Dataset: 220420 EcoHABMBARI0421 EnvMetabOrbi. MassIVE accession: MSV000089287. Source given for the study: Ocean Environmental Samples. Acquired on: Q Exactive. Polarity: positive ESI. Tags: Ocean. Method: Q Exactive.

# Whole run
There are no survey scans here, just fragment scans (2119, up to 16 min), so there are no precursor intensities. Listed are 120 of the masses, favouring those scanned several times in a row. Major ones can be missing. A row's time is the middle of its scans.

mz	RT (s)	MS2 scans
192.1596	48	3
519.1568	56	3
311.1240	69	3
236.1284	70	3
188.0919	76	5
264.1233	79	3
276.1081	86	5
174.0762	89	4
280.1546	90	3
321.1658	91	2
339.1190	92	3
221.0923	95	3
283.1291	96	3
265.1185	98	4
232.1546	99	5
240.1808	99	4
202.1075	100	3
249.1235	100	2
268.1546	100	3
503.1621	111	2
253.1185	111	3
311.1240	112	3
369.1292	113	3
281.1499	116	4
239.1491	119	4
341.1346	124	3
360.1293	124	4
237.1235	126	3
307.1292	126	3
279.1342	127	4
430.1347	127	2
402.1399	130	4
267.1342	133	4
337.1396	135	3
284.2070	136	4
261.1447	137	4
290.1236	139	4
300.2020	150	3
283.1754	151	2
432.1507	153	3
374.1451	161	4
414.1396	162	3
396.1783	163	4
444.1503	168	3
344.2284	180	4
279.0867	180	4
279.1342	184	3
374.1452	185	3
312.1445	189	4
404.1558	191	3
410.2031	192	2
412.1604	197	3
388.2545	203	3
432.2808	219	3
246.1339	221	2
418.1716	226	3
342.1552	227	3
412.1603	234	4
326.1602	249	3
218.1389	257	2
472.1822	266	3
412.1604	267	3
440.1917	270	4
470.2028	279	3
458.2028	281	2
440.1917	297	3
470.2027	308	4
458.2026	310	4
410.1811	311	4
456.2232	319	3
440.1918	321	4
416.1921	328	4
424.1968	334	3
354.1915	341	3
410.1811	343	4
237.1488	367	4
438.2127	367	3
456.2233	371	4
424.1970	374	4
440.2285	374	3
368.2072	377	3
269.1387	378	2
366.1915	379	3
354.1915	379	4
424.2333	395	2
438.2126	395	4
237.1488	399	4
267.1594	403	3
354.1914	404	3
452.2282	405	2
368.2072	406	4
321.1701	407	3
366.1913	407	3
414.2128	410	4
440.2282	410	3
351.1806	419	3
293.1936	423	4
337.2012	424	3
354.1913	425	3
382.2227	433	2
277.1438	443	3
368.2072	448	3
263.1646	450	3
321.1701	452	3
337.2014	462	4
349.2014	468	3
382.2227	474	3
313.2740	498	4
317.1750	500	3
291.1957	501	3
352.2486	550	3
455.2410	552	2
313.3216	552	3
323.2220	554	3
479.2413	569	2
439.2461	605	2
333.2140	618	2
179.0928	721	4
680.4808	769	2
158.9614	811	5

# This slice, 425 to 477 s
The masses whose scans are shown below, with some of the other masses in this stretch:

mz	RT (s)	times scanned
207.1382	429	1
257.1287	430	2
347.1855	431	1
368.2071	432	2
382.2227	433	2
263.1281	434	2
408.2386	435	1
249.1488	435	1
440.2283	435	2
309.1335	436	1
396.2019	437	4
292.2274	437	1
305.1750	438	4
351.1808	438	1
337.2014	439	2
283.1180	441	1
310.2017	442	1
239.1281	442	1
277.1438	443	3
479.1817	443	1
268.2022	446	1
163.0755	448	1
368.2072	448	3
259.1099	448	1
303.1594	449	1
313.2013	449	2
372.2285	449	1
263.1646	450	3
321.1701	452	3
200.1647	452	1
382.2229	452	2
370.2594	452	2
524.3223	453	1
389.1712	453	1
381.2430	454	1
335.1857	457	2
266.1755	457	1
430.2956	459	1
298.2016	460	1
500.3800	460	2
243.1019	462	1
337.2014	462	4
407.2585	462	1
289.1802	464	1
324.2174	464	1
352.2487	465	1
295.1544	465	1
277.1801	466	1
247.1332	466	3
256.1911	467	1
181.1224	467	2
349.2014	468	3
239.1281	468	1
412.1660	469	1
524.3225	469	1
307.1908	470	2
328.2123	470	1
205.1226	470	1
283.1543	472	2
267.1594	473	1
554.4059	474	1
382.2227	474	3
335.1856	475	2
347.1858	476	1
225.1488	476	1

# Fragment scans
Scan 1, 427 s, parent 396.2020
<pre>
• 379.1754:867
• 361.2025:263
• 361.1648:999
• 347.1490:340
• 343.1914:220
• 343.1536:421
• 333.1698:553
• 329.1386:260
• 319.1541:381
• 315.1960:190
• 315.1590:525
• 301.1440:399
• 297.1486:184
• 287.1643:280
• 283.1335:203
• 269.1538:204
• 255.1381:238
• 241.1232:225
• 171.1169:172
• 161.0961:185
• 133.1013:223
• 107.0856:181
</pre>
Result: C20H30NO7+; most likely C20H26O7 as [M+NH4]+. No structure assigned. Confidence 0.97.
Annotated peaks: 107.0856 C8H11+; 133.1013 C10H13+; 161.0961 C11H13O+; 171.1169 C13H15+; 255.1381 C17H19O2+; 269.1538 C18H21O2+; 283.1335 C18H19O3+; 287.1643 C18H23O3+; 297.1486 C19H21O3+; 301.1440 C18H21O4+; 315.1590 C19H23O4+; 319.1541 C18H23O5+ (C2H7NO2 lost); 329.1386 C19H21O5+; 333.1698 C19H25O5+ (CH5NO2 lost); 343.1536 C20H23O5+ (2 H2O + NH3 lost); 347.1490 C19H23O6+; 361.1648 C20H25O6+ (H2O + NH3 lost); 379.1754 C20H27O7+ (NH3 lost)

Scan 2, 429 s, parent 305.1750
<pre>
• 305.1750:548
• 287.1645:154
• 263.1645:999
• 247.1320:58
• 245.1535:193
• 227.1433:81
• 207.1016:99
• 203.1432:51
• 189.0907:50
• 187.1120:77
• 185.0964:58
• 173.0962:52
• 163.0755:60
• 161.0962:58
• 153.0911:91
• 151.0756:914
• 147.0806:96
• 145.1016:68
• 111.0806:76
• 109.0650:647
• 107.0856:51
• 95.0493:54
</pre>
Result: Composition C18H25O4+; not identified further. Confidence 1.00.
Annotated peaks: 95.0493 C6H7O+; 107.0856 C8H11+; 109.0650 C7H9O+; 111.0806 C7H11O+; 145.1016 C11H13+; 147.0806 C10H11O+; 151.0756 C9H11O2+; 153.0911 C9H13O2+; 161.0962 C11H13O+; 163.0755 C10H11O2+; 173.0962 C12H13O+; 185.0964 C13H13O+; 187.1120 C13H15O+; 189.0907 C12H13O2+; 203.1432 C14H19O+; 207.1016 C12H15O3+ (C6H10O lost); 227.1433 C16H19O+ (C2H6O3 lost); 245.1535 C16H21O2+ (C2H4O2 lost); 263.1645 C16H23O3+ (C2H2O lost); 287.1645 C18H23O3+ (H2O lost); 305.1750 C18H25O4+ precursor

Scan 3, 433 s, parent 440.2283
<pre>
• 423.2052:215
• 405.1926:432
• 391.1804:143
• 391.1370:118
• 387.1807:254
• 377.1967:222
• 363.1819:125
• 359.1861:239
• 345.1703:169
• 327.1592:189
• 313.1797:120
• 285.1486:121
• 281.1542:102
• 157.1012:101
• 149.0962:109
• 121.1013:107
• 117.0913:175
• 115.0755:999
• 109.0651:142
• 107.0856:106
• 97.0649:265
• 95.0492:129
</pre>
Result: C22H34NO8+; most likely C22H30O8 as [M+NH4]+. No structure assigned. Confidence 0.95.
Annotated peaks: 95.0492 C6H7O+; 97.0649 C6H9O+; 107.0856 C8H11+; 109.0651 C7H9O+; 115.0755 C6H11O2+; 117.0913 C6H13O2+; 121.1013 C9H13+; 149.0962 C10H13O+; 157.1012 C12H13+; 281.1542 C19H21O2+; 313.1797 C20H25O3+; 327.1592 C20H23O4+; 345.1703 C20H25O5+; 359.1861 C21H27O5+; 363.1819 C20H27O6+ (C2H7NO2 lost); 377.1967 C21H29O6+ (CH5NO2 lost); 387.1807 C22H27O6+ (2 H2O + NH3 lost); 405.1926 C22H29O7+ (H2O + NH3 lost)

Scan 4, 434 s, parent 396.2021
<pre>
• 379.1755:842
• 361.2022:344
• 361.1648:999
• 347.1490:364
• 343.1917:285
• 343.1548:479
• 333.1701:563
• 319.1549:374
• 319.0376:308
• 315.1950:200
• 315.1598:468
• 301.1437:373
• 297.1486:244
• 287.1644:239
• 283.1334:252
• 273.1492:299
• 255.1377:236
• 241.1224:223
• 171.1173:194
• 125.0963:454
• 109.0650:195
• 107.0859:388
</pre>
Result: C20H30NO7+; most likely C20H26O7 as [M+NH4]+. No structure assigned. Confidence 0.96.
Annotated peaks: 107.0859 C8H11+; 109.0650 C7H9O+; 125.0963 C8H13O+; 171.1173 C13H15+; 255.1377 C17H19O2+; 273.1492 C17H21O3+; 283.1334 C18H19O3+; 287.1644 C18H23O3+; 297.1486 C19H21O3+; 301.1437 C18H21O4+; 315.1598 C19H23O4+; 319.1549 C18H23O5+ (C2H7NO2 lost); 333.1701 C19H25O5+ (CH5NO2 lost); 343.1548 C20H23O5+ (2 H2O + NH3 lost); 347.1490 C19H23O6+; 361.1648 C20H25O6+ (H2O + NH3 lost); 379.1755 C20H27O7+ (NH3 lost)

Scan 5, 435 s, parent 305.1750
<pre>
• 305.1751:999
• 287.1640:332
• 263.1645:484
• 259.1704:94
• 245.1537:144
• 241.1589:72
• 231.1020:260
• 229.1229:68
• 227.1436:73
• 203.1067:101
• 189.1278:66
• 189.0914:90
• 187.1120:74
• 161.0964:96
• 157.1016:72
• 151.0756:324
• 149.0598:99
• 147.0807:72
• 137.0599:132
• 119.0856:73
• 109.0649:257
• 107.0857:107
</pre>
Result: Composition C18H25O4+; not identified further. Confidence 1.00.
Annotated peaks: 107.0857 C8H11+; 109.0649 C7H9O+; 119.0856 C9H11+; 137.0599 C8H9O2+; 147.0807 C10H11O+; 149.0598 C9H9O2+; 151.0756 C9H11O2+; 157.1016 C12H13+; 161.0964 C11H13O+; 187.1120 C13H15O+; 189.0914 C12H13O2+; 189.1278 C13H17O+; 203.1067 C13H15O2+; 227.1436 C16H19O+ (C2H6O3 lost); 229.1229 C15H17O2+ (C3H8O2 lost); 231.1020 C14H15O3+ (C4H10O lost); 241.1589 C17H21O+ (CH2O2 + H2O lost); 245.1537 C16H21O2+ (C2H4O2 lost); 259.1704 C17H23O2+ (CH2O2 lost); 263.1645 C16H23O3+ (C2H2O lost); 287.1640 C18H23O3+ (H2O lost); 305.1751 C18H25O4+ precursor

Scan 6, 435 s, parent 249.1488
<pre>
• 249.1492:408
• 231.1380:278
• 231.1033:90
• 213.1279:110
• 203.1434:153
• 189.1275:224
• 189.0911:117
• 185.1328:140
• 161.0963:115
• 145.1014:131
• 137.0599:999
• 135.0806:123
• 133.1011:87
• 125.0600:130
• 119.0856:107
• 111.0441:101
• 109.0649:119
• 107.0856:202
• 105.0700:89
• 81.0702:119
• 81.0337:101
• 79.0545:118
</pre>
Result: C15H21O3+; most likely C15H20O3 as [M+H]+. No structure assigned. Confidence 0.80.
Annotated peaks: 79.0545 C6H7+; 81.0337 C5H5O+; 81.0702 C6H9+; 105.0700 C8H9+; 107.0856 C8H11+; 109.0649 C7H9O+; 111.0441 C6H7O2+; 119.0856 C9H11+; 125.0600 C7H9O2+; 133.1011 C10H13+; 135.0806 C9H11O+; 137.0599 C8H9O2+; 145.1014 C11H13+; 161.0963 C11H13O+ (C4H8O2 lost); 185.1328 C14H17+ (CH2O2 + H2O lost); 189.0911 C12H13O2+ (C3H8O lost); 189.1275 C13H17O+ (C2H4O2 lost); 203.1434 C14H19O+ (CH2O2 lost); 213.1279 C15H17O+ (2 H2O lost); 231.1380 C15H19O2+ (H2O lost); 249.1492 C15H21O3+ precursor

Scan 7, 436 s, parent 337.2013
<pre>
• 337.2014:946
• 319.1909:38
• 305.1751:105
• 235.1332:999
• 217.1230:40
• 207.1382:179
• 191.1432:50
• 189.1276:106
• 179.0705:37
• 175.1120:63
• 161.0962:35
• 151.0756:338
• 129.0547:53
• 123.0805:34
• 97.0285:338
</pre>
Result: C19H29O5+; most likely C19H28O5 as [M+H]+. No structure assigned. Confidence 0.83.
Annotated peaks: 97.0285 C5H5O2+; 129.0547 C6H9O3+; 151.0756 C9H11O2+; 175.1120 C12H15O+; 189.1276 C13H17O+; 191.1432 C13H19O+; 207.1382 C13H19O2+; 235.1332 C14H19O3+; 305.1751 C18H25O4+ (CH4O lost); 337.2014 C19H29O5+ precursor

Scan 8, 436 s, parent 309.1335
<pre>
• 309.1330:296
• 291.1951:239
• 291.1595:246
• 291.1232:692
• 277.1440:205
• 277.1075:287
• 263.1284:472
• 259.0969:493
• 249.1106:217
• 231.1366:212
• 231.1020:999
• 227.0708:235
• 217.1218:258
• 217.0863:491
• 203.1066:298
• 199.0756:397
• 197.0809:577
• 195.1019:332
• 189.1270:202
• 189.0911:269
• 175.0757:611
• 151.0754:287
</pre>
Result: C16H21O6+; most likely C16H20O6 as [M+H]+. No structure assigned. Confidence 0.95.
Annotated peaks: 151.0754 C9H11O2+; 175.0757 C11H11O2+; 189.0911 C12H13O2+; 189.1270 C13H17O+; 195.1019 C11H15O3+; 197.0809 C10H13O4+; 199.0756 C13H11O2+; 203.1066 C13H15O2+; 217.0863 C13H13O3+ (C3H8O3 lost); 217.1218 C14H17O2+ (C2H4O4 lost); 227.0708 C14H11O3+; 231.1020 C14H15O3+ (C2H6O3 lost); 259.0969 C15H15O4+; 263.1284 C15H19O4+ (CH2O2 lost); 277.1075 C15H17O5+ (CH4O lost); 291.1232 C16H19O5+ (H2O lost); 309.1330 C16H21O6+ precursor

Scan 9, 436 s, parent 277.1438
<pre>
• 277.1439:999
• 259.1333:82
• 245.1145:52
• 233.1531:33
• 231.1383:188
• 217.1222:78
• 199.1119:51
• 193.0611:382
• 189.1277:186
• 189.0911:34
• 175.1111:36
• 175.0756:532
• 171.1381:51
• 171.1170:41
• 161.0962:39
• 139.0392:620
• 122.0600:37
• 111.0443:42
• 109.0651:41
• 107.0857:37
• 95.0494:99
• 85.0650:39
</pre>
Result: Composition C16H21O4+; not identified further. Confidence 1.00.
Annotated peaks: 85.0650 C5H9O+; 95.0494 C6H7O+; 107.0857 C8H11+; 109.0651 C7H9O+; 111.0443 C6H7O2+; 139.0392 C7H7O3+; 161.0962 C11H13O+; 171.1170 C13H15+; 175.0756 C11H11O2+; 175.1111 C12H15O+; 189.0911 C12H13O2+ (C4H8O2 lost); 189.1277 C13H17O+ (C3H4O3 lost); 199.1119 C14H15O+ (C2H6O3 lost); 217.1222 C14H17O2+ (C2H4O2 lost); 231.1383 C15H19O2+ (CH2O2 lost); 233.1531 C15H21O2+ (CO2 lost); 259.1333 C16H19O3+ (H2O lost); 277.1439 C16H21O4+ precursor

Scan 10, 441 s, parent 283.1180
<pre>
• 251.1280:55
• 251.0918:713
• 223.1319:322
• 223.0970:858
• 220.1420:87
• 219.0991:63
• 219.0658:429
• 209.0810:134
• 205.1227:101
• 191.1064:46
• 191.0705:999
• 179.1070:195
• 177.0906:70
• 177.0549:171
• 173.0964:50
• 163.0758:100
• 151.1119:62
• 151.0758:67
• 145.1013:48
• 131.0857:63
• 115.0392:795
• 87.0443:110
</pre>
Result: C14H19O6+; most likely C14H18O6 as [M+H]+. No structure assigned. Confidence 0.93.
Annotated peaks: 87.0443 C4H7O2+; 115.0392 C5H7O3+; 131.0857 C10H11+; 145.1013 C11H13+; 151.0758 C9H11O2+; 151.1119 C10H15O+; 163.0758 C10H11O2+; 173.0964 C12H13O+; 177.0549 C10H9O3+; 177.0906 C11H13O2+; 179.1070 C11H15O2+; 191.0705 C11H11O3+ (C3H8O3 lost); 191.1064 C12H15O2+ (C2H4O4 lost); 205.1227 C13H17O2+ (CH2O4 lost); 209.0810 C11H13O4+ (C3H6O2 lost); 219.0658 C12H11O4+; 223.0970 C12H15O4+ (C2H4O2 lost); 251.0918 C13H15O5+ (CH4O lost)

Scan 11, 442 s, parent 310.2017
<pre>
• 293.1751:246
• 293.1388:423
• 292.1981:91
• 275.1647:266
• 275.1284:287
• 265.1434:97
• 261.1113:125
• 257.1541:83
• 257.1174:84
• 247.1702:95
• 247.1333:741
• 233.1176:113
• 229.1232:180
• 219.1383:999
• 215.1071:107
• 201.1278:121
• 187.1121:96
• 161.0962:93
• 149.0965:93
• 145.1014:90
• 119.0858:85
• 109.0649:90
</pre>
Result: C17H28NO4+; most likely C17H24O4 as [M+NH4]+. No structure assigned. Confidence 0.99.
Annotated peaks: 109.0649 C7H9O+; 119.0858 C9H11+; 145.1014 C11H13+; 149.0965 C10H13O+; 161.0962 C11H13O+; 201.1278 C14H17O+; 215.1071 C14H15O2+; 219.1383 C14H19O2+ (C3H9NO2 lost); 229.1232 C15H17O2+; 233.1176 C14H17O3+; 247.1333 C15H19O3+; 247.1702 C16H23O2+ (CH5NO2 lost); 257.1541 C17H21O2+ (2 H2O + NH3 lost); 265.1434 C15H21O4+ (C2H7N lost); 275.1647 C17H23O3+ (H2O + NH3 lost); 293.1751 C17H25O4+ (NH3 lost)

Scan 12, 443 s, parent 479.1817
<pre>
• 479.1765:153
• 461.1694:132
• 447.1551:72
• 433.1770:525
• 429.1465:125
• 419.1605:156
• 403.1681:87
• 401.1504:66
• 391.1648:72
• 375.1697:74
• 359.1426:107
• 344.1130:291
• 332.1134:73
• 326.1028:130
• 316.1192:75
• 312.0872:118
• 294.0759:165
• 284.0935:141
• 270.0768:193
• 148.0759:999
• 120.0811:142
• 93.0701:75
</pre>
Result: C26H27N2O7+; most likely C26H26N2O7 as [M+H]+. No structure assigned. Confidence 0.78.
Annotated peaks: 93.0701 C7H9+; 120.0811 C8H10N+; 148.0759 C9H10NO+; 270.0768 C15H12NO4+; 294.0759 C17H12NO4+; 312.0872 C17H14NO5+; 316.1192 C17H18NO5+; 326.1028 C18H16NO5+; 332.1134 C17H18NO6+; 344.1130 C18H18NO6+; 375.1697 C23H23N2O3+; 391.1648 C23H23N2O4+ (C3H4O3 lost); 401.1504 C24H21N2O4+ (C2H6O3 lost); 419.1605 C24H23N2O5+ (C2H4O2 lost); 429.1465 C25H21N2O5+; 433.1770 C25H25N2O5+ (CH2O2 lost); 447.1551 C25H23N2O6+ (CH4O lost); 479.1765 C26H27N2O7+ precursor

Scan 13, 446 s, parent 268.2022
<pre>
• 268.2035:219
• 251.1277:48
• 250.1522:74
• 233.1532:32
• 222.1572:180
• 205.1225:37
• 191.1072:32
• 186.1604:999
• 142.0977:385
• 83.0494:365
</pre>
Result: Best ion formula, uncertain: C14H26N3O2+. Confidence 0.88.
Annotated peaks: 83.0494 C5H7O+; 142.0977 C6H12N3O+; 186.1604 C9H20N3O+ (C5H6O lost); 268.2035 C14H26N3O2+ precursor

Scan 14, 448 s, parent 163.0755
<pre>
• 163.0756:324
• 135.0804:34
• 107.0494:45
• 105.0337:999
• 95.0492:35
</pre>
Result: Composition C10H11O2+; not identified further. Confidence 1.00.
Annotated peaks: 105.0337 C7H5O+ (C3H6O lost); 107.0494 C7H7O+ (C3H4O lost); 163.0756 C10H11O2+ precursor

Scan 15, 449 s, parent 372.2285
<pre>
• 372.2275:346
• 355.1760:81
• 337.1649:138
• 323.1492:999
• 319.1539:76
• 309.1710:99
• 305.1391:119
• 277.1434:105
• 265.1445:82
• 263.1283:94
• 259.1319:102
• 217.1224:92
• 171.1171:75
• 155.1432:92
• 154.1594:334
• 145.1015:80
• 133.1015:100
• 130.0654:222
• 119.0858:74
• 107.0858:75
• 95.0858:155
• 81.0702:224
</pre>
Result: Fragments with one fitting formula: 171.1171 C13H15+, 155.1432 C10H19O+, 154.1594 C10H20N+, 145.1015 C11H13+, 133.1015 C10H13+, 130.0654 C9H8N+, 119.0858 C9H11+, 107.0858 C8H11+, 95.0858 C7H11+, 81.0702 C6H9+. Commonly read as 130.0654 (indole methylene), though other structures fit.

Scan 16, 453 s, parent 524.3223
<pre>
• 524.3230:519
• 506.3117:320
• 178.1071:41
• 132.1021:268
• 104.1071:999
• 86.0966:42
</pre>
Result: Best ion formula, uncertain: C28H46NO8+. Confidence 0.84.
Annotated peaks: 86.0966 C5H12N+; 104.1071 C5H14NO+; 132.1021 C6H14NO2+; 178.1071 C7H16NO4+; 506.3117 C28H44NO7+ (H2O lost); 524.3230 C28H46NO8+ precursor

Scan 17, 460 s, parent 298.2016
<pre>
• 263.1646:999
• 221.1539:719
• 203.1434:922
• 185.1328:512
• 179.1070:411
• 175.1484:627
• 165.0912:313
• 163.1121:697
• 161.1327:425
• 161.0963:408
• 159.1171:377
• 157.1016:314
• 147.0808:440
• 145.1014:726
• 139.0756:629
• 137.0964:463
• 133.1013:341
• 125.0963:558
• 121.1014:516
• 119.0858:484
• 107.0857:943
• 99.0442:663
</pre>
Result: Composition C16H28NO4+; not identified further. Confidence 1.00.
Annotated peaks: 99.0442 C5H7O2+; 107.0857 C8H11+; 119.0858 C9H11+; 121.1014 C9H13+; 125.0963 C8H13O+; 133.1013 C10H13+; 137.0964 C9H13O+; 139.0756 C8H11O2+; 145.1014 C11H13+; 147.0808 C10H11O+; 157.1016 C12H13+; 159.1171 C12H15+; 161.0963 C11H13O+; 161.1327 C12H17+; 163.1121 C11H15O+; 165.0912 C10H13O2+; 175.1484 C13H19+; 179.1070 C11H15O2+; 185.1328 C14H17+; 203.1434 C14H19O+; 221.1539 C14H21O2+ (C2H7NO2 lost); 263.1646 C16H23O3+ (H2O + NH3 lost)

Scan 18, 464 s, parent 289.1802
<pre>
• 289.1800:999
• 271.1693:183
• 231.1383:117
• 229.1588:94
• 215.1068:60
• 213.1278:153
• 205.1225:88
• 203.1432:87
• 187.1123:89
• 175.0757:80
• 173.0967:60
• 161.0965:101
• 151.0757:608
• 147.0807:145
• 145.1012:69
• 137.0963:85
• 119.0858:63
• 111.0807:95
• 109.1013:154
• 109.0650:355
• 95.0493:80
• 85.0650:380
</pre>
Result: Composition C18H25O3+; not identified further. Confidence 1.00.
Annotated peaks: 85.0650 C5H9O+; 95.0493 C6H7O+; 109.0650 C7H9O+; 109.1013 C8H13+; 111.0807 C7H11O+; 119.0858 C9H11+; 137.0963 C9H13O+; 145.1012 C11H13+; 147.0807 C10H11O+; 151.0757 C9H11O2+; 161.0965 C11H13O+; 173.0967 C12H13O+; 175.0757 C11H11O2+; 187.1123 C13H15O+; 203.1432 C14H19O+ (C4H6O2 lost); 205.1225 C13H17O2+ (C5H8O lost); 213.1278 C15H17O+ (C3H8O2 lost); 215.1068 C14H15O2+ (C4H10O lost); 229.1588 C16H21O+ (C2H4O2 lost); 231.1383 C15H19O2+ (C3H6O lost); 271.1693 C18H23O2+ (H2O lost); 289.1800 C18H25O3+ precursor

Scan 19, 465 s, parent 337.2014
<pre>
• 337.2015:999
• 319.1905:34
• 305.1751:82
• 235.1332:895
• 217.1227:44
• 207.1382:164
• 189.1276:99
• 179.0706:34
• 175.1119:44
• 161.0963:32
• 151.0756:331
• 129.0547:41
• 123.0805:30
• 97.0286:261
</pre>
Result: C19H29O5+; most likely C19H28O5 as [M+H]+. No structure assigned. Confidence 0.83.
Annotated peaks: 97.0286 C5H5O2+; 129.0547 C6H9O3+; 151.0756 C9H11O2+; 175.1119 C12H15O+; 189.1276 C13H17O+; 207.1382 C13H19O2+; 217.1227 C14H17O2+; 235.1332 C14H19O3+; 305.1751 C18H25O4+ (CH4O lost); 337.2015 C19H29O5+ precursor

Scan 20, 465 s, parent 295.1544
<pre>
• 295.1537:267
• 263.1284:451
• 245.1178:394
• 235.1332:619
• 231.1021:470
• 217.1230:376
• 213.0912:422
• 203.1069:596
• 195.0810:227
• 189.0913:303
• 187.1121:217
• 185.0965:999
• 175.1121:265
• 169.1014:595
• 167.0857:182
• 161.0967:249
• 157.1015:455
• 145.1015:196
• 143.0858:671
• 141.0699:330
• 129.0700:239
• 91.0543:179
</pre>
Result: C16H23O5+; most likely C16H22O5 as [M+H]+. No structure assigned. Confidence 0.87.
Annotated peaks: 91.0543 C7H7+; 129.0700 C10H9+; 141.0699 C11H9+; 143.0858 C11H11+; 145.1015 C11H13+; 157.1015 C12H13+; 161.0967 C11H13O+; 167.0857 C13H11+; 169.1014 C13H13+; 175.1121 C12H15O+; 185.0965 C13H13O+; 187.1121 C13H15O+; 189.0913 C12H13O2+; 195.0810 C14H11O+; 203.1069 C13H15O2+ (C3H8O3 lost); 213.0912 C14H13O2+; 217.1230 C14H17O2+ (C2H6O3 lost); 231.1021 C14H15O3+; 235.1332 C14H19O3+ (C2H4O2 lost); 245.1178 C15H17O3+; 263.1284 C15H19O4+ (CH4O lost); 295.1537 C16H23O5+ precursor

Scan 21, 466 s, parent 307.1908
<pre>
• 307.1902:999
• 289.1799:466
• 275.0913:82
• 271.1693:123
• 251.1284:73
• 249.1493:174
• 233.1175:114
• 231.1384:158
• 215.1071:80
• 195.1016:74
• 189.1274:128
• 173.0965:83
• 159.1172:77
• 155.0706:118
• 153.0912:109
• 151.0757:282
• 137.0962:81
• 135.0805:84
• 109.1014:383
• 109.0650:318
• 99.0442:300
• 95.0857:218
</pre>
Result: Composition C18H27O4+; not identified further. Confidence 1.00.
Annotated peaks: 95.0857 C7H11+; 99.0442 C5H7O2+; 109.0650 C7H9O+; 109.1014 C8H13+; 135.0805 C9H11O+; 137.0962 C9H13O+; 151.0757 C9H11O2+; 153.0912 C9H13O2+; 155.0706 C8H11O3+; 159.1172 C12H15+; 173.0965 C12H13O+; 189.1274 C13H17O+; 195.1016 C11H15O3+; 231.1384 C15H19O2+ (C3H8O2 lost); 233.1175 C14H17O3+ (C4H10O lost); 249.1493 C15H21O3+ (C3H6O lost); 251.1284 C14H19O4+ (C4H8 lost); 271.1693 C18H23O2+ (2 H2O lost); 289.1799 C18H25O3+ (H2O lost); 307.1902 C18H27O4+ precursor

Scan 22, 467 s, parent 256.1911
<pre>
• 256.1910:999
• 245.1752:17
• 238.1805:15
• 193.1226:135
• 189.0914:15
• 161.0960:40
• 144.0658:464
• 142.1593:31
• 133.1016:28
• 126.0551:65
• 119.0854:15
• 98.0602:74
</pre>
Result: Composition C14H26NO3+; not identified further. Confidence 1.00. Class: Pyrrolidines.
Annotated peaks: 98.0602 C5H8NO+; 126.0551 C6H8NO2+; 133.1016 C10H13+; 142.1593 C9H20N+; 144.0658 C6H10NO3+; 161.0960 C11H13O+; 193.1226 C12H17O2+; 256.1910 C14H26NO3+ precursor

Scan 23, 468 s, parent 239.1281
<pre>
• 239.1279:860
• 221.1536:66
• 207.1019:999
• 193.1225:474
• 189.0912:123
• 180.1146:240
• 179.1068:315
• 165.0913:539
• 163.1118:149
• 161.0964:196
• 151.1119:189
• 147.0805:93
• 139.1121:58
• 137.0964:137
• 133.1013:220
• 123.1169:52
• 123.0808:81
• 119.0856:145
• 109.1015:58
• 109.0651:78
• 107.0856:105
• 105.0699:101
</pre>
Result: C13H19O4+; most likely C13H18O4 as [M+H]+. No structure assigned. Confidence 0.96.
Annotated peaks: 105.0699 C8H9+; 107.0856 C8H11+; 109.0651 C7H9O+; 109.1015 C8H13+; 119.0856 C9H11+; 123.0808 C8H11O+; 123.1169 C9H15+; 133.1013 C10H13+; 137.0964 C9H13O+; 139.1121 C9H15O+; 147.0805 C10H11O+ (C3H8O3 lost); 151.1119 C10H15O+ (C3H4O3 lost); 161.0964 C11H13O+ (C2H6O3 lost); 163.1118 C11H15O+ (C2H4O3 lost); 165.0913 C10H13O2+ (C3H6O2 lost); 179.1068 C11H15O2+ (C2H4O2 lost); 180.1146 C11H16O2+•; 189.0912 C12H13O2+; 193.1225 C12H17O2+ (CH2O2 lost); 207.1019 C12H15O3+ (CH4O lost); 239.1279 C13H19O4+ precursor

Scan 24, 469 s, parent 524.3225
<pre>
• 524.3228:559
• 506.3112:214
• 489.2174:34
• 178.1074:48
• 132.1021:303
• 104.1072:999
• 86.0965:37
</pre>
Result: Best ion formula, uncertain: C28H46NO8+. Confidence 0.84.
Annotated peaks: 104.1072 C5H14NO+; 132.1021 C6H14NO2+; 178.1074 C7H16NO4+; 506.3112 C28H44NO7+ (H2O lost); 524.3228 C28H46NO8+ precursor

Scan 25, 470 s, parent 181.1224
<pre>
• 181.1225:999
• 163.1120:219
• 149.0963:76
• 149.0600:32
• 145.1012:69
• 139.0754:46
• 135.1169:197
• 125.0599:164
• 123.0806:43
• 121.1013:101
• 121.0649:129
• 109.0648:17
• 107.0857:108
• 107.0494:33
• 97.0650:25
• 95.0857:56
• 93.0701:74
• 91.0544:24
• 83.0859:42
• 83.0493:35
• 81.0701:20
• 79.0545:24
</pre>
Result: Composition C11H17O2+; not identified further. Confidence 1.00. Class: Benzofurans.
Annotated peaks: 79.0545 C6H7+; 81.0701 C6H9+; 83.0493 C5H7O+ (C6H10O lost); 83.0859 C6H11+ (C5H6O2 lost); 91.0544 C7H7+ (C4H10O2 lost); 93.0701 C7H9+ (C4H8O2 lost); 95.0857 C7H11+ (C4H6O2 lost); 97.0650 C6H9O+ (C5H8O lost); 107.0494 C7H7O+ (C4H10O lost); 107.0857 C8H11+ (C3H6O2 lost); 109.0648 C7H9O+ (C4H8O lost); 121.0649 C8H9O+ (C3H8O lost); 121.1013 C9H13+ (C2H4O2 lost); 123.0806 C8H11O+ (C3H6O lost); 125.0599 C7H9O2+ (C4H8 lost); 135.1169 C10H15+ (CH2O2 lost); 139.0754 C8H11O2+ (C3H6 lost); 145.1012 C11H13+ (2 H2O lost); 149.0963 C10H13O+ (CH4O lost); 163.1120 C11H15O+ (H2O lost); 181.1225 C11H17O2+ precursor

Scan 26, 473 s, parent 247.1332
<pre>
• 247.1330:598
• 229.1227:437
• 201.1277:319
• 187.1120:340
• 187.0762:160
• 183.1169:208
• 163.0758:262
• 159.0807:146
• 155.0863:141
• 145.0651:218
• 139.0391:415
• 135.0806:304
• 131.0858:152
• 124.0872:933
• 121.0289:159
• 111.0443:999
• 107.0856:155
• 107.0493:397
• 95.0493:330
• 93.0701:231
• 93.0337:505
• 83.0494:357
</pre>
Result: Composition C15H19O3+; not identified further. Confidence 1.00.
Annotated peaks: 83.0494 C5H7O+; 93.0337 C6H5O+; 93.0701 C7H9+; 95.0493 C6H7O+; 107.0493 C7H7O+; 107.0856 C8H11+; 111.0443 C6H7O2+; 121.0289 C7H5O2+; 131.0858 C10H11+; 135.0806 C9H11O+; 139.0391 C7H7O3+; 145.0651 C10H9O+; 155.0863 C12H11+ (C3H8O3 lost); 159.0807 C11H11O+ (C4H8O2 lost); 163.0758 C10H11O2+ (C5H8O lost); 183.1169 C14H15+ (CH2O2 + H2O lost); 187.0762 C12H11O2+ (C3H8O lost); 187.1120 C13H15O+ (C2H4O2 lost); 201.1277 C14H17O+ (CH2O2 lost); 229.1227 C15H17O2+ (H2O lost); 247.1330 C15H19O3+ precursor

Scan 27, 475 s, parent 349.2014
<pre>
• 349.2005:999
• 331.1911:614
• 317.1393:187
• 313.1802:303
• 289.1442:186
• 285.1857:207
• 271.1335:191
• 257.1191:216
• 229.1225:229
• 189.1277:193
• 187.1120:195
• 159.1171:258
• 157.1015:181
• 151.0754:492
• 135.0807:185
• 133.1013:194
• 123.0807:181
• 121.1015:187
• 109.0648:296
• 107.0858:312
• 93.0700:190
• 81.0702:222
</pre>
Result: Composition C20H29O5+; not identified further. Confidence 0.99.
Annotated peaks: 81.0702 C6H9+; 93.0700 C7H9+; 107.0858 C8H11+; 109.0648 C7H9O+; 121.1015 C9H13+; 123.0807 C8H11O+; 133.1013 C10H13+; 135.0807 C9H11O+; 151.0754 C9H11O2+; 157.1015 C12H13+; 159.1171 C12H15+; 187.1120 C13H15O+; 189.1277 C13H17O+; 229.1225 C15H17O2+; 271.1335 C17H19O3+; 285.1857 C19H25O2+ (CH2O2 + H2O lost); 289.1442 C17H21O4+ (C3H8O lost); 313.1802 C20H25O3+ (2 H2O lost); 331.1911 C20H27O4+ (H2O lost); 349.2005 C20H29O5+ precursor

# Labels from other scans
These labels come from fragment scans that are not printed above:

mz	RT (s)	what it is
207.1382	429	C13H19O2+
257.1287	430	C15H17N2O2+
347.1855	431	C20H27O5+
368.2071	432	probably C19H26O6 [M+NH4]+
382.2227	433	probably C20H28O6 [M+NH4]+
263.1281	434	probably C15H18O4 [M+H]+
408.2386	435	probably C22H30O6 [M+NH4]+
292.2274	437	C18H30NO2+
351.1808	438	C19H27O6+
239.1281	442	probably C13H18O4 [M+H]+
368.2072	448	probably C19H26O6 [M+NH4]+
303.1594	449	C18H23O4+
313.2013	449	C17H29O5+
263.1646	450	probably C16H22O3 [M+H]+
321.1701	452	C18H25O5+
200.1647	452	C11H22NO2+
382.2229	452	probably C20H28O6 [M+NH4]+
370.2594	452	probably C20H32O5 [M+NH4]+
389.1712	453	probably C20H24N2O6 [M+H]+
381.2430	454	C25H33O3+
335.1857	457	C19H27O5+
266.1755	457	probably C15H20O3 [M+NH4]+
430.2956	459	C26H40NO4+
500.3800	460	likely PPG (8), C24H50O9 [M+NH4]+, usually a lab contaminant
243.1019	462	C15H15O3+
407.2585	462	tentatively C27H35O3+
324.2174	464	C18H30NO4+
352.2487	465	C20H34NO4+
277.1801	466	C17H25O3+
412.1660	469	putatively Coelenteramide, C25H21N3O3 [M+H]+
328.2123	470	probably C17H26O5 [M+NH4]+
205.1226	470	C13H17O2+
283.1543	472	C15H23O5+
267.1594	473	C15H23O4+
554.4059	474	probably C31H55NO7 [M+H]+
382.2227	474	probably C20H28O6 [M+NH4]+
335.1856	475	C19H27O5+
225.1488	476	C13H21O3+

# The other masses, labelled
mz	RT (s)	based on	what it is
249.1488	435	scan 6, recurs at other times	probably C15H20O3 [M+H]+ (perhaps background, or a peak's tail)
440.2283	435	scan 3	probably C22H30O8 [M+NH4]+
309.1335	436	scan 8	probably C16H20O6 [M+H]+
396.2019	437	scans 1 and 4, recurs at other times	probably C20H26O7 [M+NH4]+ (perhaps background, or a peak's tail)
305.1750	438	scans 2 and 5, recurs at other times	C18H25O4+ (perhaps background, or a peak's tail)
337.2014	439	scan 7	probably C19H28O5 [M+H]+
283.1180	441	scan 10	probably C14H18O6 [M+H]+
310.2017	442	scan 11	probably C17H24O4 [M+NH4]+
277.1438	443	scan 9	C16H21O4+
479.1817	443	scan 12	probably C26H26N2O7 [M+H]+
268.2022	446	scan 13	tentatively C14H26N3O2+
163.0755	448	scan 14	C10H11O2+
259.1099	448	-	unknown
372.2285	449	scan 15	unknown
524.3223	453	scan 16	tentatively C28H46NO8+
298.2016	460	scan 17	C16H28NO4+
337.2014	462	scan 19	probably C19H28O5 [M+H]+
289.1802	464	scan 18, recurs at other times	C18H25O3+ (perhaps background, or a peak's tail)
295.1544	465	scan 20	probably C16H22O5 [M+H]+
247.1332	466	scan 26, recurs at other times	C15H19O3+ (perhaps background, or a peak's tail)
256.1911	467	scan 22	C14H26NO3+
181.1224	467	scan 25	C11H17O2+
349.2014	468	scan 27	C20H29O5+
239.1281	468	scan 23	probably C13H18O4 [M+H]+
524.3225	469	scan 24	tentatively C28H46NO8+
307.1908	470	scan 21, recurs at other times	C18H27O4+ (perhaps background, or a peak's tail)
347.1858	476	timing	probably [M+H-H2O]+ of the molecule that gives 382.2227 (C20H28O6)

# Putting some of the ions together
- At 474 s, 2 masses probably come from one molecule, C20H28O6: 382.2227 [M+NH4]+ and 347.1858 [M+H-H2O]+.